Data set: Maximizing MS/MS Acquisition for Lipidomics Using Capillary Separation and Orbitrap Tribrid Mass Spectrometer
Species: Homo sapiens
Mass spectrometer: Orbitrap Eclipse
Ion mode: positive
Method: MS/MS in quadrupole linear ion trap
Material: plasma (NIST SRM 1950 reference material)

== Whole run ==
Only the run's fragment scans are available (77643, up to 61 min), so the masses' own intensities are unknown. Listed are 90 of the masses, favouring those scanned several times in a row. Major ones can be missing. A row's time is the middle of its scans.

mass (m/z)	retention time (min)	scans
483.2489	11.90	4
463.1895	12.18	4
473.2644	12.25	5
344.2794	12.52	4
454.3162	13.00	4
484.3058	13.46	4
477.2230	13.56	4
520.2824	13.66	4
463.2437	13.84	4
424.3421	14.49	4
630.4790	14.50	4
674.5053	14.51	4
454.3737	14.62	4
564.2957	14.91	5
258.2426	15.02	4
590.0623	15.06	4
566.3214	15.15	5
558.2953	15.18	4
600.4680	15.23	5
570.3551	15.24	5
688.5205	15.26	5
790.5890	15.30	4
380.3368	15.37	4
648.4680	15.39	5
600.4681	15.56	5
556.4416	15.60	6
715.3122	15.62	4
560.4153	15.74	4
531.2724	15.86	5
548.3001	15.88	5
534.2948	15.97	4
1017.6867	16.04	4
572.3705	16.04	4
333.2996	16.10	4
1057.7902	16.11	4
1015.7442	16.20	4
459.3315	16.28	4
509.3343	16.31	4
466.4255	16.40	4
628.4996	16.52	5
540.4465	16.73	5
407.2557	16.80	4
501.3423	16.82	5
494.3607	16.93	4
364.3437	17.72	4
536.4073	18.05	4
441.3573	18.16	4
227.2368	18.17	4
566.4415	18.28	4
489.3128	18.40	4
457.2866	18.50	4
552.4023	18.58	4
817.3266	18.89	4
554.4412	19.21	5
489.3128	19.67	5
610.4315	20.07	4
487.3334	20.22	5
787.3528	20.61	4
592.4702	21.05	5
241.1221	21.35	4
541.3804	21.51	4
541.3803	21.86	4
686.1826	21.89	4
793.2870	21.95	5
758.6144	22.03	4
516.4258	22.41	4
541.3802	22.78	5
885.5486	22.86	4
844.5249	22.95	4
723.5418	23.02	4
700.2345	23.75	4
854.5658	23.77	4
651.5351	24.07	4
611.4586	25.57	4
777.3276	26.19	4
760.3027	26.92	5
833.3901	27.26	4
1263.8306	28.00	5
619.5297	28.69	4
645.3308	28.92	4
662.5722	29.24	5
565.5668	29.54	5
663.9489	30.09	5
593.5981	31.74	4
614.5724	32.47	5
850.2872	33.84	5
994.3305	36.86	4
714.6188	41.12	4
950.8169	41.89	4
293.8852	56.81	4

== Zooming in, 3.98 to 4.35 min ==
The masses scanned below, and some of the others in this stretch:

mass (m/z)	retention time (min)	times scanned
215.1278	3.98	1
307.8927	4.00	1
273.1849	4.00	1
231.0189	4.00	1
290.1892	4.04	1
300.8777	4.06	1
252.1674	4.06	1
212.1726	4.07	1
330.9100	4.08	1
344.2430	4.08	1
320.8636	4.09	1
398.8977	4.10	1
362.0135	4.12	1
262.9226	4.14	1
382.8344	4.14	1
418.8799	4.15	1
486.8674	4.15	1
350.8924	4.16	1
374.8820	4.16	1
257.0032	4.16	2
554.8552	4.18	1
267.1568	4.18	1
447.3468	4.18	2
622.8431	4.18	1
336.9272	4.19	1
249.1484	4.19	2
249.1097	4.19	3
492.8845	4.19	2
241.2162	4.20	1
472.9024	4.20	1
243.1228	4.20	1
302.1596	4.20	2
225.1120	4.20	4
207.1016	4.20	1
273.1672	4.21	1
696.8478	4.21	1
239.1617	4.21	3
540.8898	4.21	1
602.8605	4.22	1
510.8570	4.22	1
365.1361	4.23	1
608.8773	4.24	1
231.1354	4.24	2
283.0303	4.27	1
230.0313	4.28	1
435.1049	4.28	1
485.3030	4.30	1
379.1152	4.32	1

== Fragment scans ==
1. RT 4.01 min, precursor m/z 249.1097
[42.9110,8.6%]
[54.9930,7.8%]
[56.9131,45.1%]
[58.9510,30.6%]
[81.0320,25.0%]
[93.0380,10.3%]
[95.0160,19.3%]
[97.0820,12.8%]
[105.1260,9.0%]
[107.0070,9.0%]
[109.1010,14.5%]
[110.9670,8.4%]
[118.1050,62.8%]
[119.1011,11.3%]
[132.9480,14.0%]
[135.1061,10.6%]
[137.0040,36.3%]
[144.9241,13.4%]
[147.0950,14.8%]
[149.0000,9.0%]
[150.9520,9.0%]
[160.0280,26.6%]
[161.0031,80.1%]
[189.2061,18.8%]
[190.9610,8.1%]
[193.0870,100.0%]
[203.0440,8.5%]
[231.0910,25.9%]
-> Tentative composition C12H18NaO4+. This ion alone may not settle the call. Some main peaks are unassigned, so the spectrum may be mixed.

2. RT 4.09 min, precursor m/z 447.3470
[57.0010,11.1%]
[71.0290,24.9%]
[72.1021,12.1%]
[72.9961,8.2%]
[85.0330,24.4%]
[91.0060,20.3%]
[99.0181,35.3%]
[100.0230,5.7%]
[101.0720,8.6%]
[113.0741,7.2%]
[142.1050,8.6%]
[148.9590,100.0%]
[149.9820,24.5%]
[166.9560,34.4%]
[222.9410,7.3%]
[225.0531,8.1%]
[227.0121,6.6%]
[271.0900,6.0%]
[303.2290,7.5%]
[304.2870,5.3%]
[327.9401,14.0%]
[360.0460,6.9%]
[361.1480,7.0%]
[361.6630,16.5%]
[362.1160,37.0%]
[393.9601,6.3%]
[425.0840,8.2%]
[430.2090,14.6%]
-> Tentative composition C28H47O4+. Some main peaks are unassigned, so the spectrum may be mixed.

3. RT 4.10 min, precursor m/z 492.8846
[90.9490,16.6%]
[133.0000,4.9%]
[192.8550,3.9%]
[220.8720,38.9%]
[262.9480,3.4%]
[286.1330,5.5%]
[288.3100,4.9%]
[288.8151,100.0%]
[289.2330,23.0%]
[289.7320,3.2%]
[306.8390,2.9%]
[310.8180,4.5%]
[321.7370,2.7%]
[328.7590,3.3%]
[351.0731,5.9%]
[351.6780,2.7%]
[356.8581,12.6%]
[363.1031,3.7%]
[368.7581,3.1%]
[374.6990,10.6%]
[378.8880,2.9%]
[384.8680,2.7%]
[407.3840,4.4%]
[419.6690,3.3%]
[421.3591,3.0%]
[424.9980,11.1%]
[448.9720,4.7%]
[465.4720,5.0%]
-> Likely inorganic or metal-containing ion.

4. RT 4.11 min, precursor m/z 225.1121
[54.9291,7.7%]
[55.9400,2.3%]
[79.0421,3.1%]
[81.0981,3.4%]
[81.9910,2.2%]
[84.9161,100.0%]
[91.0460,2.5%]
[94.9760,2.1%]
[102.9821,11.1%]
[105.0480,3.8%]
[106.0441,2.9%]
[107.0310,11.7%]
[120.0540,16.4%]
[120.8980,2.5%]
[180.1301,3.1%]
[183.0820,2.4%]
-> The ion is C12H17O4+. This scan alone may not settle the call. Some main peaks are unassigned, so the spectrum may be mixed.

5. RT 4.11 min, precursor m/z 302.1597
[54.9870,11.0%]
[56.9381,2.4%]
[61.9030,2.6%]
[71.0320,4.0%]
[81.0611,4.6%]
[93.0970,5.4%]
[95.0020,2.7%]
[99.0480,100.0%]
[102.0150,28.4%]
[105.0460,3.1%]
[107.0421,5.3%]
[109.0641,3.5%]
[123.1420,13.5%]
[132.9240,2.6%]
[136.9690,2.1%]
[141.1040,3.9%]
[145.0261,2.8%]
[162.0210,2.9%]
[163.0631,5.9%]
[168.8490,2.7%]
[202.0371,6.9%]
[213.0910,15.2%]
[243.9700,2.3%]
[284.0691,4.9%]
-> The ion is C14H24NO6+. This scan alone may not settle the call. Some main peaks are unassigned, so the spectrum may be mixed.

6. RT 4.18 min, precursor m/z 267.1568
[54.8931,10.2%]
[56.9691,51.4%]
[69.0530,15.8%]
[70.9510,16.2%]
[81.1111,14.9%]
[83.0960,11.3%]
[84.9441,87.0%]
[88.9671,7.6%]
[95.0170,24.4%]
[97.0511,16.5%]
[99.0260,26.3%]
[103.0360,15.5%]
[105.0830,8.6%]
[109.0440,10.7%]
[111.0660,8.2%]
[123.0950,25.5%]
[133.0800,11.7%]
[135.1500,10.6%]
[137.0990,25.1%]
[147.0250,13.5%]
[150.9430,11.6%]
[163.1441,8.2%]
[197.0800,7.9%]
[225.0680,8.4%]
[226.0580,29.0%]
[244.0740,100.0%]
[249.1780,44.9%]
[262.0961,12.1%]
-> Not annotated.

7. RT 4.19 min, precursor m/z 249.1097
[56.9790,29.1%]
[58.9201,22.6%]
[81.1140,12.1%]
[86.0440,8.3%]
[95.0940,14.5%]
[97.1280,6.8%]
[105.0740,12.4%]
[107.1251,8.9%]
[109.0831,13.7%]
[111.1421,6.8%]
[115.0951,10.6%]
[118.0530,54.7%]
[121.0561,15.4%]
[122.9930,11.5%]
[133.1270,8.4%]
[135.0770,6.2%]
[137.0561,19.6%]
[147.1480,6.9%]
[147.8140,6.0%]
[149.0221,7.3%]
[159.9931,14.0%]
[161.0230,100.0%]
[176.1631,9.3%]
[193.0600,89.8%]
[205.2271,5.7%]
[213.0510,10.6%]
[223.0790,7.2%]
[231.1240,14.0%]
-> The ion is C12H18NaO4+. This ion alone may not settle the call. Some main peaks are unassigned, so the spectrum may be mixed.

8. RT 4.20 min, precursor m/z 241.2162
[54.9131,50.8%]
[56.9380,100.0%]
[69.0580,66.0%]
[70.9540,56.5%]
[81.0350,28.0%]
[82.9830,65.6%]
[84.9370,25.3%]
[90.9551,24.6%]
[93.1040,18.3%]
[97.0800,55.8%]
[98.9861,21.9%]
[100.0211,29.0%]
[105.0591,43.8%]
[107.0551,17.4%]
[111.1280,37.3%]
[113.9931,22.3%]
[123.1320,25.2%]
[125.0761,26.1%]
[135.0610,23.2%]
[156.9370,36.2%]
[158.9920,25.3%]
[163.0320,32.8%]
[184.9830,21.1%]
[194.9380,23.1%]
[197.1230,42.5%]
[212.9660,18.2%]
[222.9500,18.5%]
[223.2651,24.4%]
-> Tentative composition C15H29O2+. Some main peaks are unassigned, so the spectrum may be mixed.

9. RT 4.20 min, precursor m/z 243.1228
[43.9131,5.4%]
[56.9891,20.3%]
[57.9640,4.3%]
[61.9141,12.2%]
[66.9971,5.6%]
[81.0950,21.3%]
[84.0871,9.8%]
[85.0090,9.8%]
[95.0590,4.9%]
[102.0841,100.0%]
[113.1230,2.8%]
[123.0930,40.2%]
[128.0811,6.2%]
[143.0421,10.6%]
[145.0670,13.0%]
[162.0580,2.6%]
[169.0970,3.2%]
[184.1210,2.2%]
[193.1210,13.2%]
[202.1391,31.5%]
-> Tentative composition C12H19O5+. This ion alone may not settle the call. Some main peaks are unassigned, so the spectrum may be mixed.

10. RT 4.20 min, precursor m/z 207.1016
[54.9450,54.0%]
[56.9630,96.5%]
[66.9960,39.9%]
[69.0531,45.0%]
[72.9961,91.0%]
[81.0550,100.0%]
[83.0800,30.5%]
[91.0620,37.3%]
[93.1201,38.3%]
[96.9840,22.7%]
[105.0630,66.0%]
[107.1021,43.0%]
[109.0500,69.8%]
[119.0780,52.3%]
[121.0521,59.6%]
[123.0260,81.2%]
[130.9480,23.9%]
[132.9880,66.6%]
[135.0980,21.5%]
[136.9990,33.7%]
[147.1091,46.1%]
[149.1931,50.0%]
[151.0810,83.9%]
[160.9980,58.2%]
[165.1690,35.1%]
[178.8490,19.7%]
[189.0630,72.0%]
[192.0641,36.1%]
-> Tentative composition C12H15O3+. Some main peaks are unassigned, so the spectrum may be mixed.

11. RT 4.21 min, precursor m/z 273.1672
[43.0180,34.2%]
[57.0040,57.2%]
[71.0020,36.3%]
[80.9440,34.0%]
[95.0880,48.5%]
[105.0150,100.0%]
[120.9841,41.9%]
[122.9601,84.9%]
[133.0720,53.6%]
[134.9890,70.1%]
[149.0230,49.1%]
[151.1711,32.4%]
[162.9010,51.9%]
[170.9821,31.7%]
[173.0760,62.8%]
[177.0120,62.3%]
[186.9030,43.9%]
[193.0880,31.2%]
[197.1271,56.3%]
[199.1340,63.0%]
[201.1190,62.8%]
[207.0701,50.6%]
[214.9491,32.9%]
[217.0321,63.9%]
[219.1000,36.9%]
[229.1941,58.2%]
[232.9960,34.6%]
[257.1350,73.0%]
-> Unknown.

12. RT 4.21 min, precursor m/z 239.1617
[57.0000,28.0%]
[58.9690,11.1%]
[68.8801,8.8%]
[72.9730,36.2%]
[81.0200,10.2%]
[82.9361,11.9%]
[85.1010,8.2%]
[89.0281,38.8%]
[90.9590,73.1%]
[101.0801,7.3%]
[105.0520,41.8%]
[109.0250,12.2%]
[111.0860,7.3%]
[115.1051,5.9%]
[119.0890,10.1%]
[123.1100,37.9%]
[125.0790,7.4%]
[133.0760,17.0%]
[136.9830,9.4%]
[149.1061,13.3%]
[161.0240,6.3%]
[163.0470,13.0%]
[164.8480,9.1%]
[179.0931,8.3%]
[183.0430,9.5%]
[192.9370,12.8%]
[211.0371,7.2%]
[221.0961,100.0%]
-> No annotation.

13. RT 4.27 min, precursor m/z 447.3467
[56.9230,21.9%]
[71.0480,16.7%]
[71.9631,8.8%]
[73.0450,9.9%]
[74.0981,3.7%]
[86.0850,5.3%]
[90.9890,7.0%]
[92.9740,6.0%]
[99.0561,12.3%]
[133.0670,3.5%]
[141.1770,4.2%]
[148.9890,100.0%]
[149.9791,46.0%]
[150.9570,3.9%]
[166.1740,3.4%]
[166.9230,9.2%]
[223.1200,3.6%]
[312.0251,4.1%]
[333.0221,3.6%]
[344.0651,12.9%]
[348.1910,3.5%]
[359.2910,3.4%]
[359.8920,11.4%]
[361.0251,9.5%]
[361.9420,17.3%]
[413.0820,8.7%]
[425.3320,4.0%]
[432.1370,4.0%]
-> Tentative composition C28H47O4+. Some main peaks are unassigned, so the spectrum may be mixed.

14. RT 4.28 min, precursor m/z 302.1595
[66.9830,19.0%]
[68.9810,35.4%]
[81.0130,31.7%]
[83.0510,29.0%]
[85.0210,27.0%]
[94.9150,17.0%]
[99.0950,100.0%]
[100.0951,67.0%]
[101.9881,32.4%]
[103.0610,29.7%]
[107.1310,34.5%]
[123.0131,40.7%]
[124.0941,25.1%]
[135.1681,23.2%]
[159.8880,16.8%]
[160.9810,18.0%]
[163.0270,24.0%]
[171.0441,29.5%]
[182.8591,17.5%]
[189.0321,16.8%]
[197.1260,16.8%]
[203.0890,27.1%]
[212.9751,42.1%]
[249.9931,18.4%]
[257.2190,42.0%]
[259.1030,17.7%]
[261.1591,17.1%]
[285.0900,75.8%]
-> The ion is C14H24NO6+. This scan alone may not settle the call. Some main peaks are unassigned, so the spectrum may be mixed.

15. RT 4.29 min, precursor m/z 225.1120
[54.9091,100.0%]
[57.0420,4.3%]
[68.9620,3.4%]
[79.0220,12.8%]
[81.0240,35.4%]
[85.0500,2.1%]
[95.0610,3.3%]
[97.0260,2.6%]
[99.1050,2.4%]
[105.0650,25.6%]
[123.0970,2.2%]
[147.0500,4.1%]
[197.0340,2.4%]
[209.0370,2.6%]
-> The ion is C12H17O4+. This scan alone may not settle the call. Some main peaks are unassigned, so the spectrum may be mixed.

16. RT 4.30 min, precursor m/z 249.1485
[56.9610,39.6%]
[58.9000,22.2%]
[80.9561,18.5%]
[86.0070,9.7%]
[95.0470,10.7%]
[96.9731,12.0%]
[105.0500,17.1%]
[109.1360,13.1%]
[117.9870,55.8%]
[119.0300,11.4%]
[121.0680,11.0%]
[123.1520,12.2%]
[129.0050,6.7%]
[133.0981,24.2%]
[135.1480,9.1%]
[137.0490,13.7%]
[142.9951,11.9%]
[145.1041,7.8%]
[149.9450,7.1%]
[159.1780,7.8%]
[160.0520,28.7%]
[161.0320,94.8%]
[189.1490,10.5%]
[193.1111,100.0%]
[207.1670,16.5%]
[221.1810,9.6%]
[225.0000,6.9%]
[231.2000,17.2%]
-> Tentative composition C15H21O3+. Some main peaks are unassigned, so the spectrum may be mixed.

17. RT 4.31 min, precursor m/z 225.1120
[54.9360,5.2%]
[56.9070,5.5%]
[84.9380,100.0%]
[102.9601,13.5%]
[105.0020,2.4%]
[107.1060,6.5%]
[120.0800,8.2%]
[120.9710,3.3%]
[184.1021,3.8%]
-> The ion is C12H17O4+. This scan alone may not settle the call. Some main peaks are unassigned, so the spectrum may be mixed.

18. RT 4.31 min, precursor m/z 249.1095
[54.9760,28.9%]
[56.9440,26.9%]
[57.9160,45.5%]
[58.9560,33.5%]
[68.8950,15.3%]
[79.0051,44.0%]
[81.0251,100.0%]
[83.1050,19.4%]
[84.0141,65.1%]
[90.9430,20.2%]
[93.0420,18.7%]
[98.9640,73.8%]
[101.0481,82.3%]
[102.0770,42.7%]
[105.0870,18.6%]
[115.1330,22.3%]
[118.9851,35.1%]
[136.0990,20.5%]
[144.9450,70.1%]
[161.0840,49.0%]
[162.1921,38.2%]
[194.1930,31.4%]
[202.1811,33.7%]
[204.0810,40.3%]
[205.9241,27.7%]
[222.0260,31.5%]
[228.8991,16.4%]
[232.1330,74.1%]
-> The ion is C12H18NaO4+. This ion alone may not settle the call. Some main peaks are unassigned, so the spectrum may be mixed.

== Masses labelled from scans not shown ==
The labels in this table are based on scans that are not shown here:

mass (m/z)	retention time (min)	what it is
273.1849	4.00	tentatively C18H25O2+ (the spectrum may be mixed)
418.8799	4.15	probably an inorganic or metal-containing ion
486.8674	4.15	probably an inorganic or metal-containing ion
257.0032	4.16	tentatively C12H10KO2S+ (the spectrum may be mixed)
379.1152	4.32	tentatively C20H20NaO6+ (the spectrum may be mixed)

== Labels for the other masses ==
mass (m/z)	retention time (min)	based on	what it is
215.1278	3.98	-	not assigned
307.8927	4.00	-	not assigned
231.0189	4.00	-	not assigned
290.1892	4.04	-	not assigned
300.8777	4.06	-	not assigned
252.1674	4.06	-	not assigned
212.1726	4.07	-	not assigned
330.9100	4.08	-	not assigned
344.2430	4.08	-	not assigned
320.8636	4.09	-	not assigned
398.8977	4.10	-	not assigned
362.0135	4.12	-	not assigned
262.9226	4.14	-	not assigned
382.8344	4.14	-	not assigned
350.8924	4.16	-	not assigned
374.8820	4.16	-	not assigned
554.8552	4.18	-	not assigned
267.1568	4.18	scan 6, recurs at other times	not assigned (perhaps background, or a peak's tail)
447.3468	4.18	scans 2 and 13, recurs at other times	tentatively C28H47O4+ (the spectrum may be mixed) (perhaps background, or a peak's tail)
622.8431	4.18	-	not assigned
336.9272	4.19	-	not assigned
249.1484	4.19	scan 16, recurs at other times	tentatively C15H21O3+ (the spectrum may be mixed) (perhaps background, or a peak's tail)
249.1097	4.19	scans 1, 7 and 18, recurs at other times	tentatively C12H18NaO4+ (the spectrum may be mixed) (perhaps background, or a peak's tail)
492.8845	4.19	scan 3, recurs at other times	probably an inorganic or metal-containing ion (perhaps background, or a peak's tail)
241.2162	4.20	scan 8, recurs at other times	tentatively C15H29O2+ (the spectrum may be mixed) (perhaps background, or a peak's tail)
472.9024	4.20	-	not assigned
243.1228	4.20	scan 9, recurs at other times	tentatively C12H19O5+ (the spectrum may be mixed) (perhaps background, or a peak's tail)
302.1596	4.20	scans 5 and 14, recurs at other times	probably C14H24NO6+ (the spectrum may be mixed) (perhaps background, or a peak's tail)
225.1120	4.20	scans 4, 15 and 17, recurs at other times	probably C12H17O4+ (the spectrum may be mixed) (perhaps background, or a peak's tail)
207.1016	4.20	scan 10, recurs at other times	tentatively C12H15O3+ (the spectrum may be mixed) (perhaps background, or a peak's tail)
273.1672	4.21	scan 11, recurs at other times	not assigned (perhaps background, or a peak's tail)
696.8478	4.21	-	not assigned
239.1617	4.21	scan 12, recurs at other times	not assigned (perhaps background, or a peak's tail)
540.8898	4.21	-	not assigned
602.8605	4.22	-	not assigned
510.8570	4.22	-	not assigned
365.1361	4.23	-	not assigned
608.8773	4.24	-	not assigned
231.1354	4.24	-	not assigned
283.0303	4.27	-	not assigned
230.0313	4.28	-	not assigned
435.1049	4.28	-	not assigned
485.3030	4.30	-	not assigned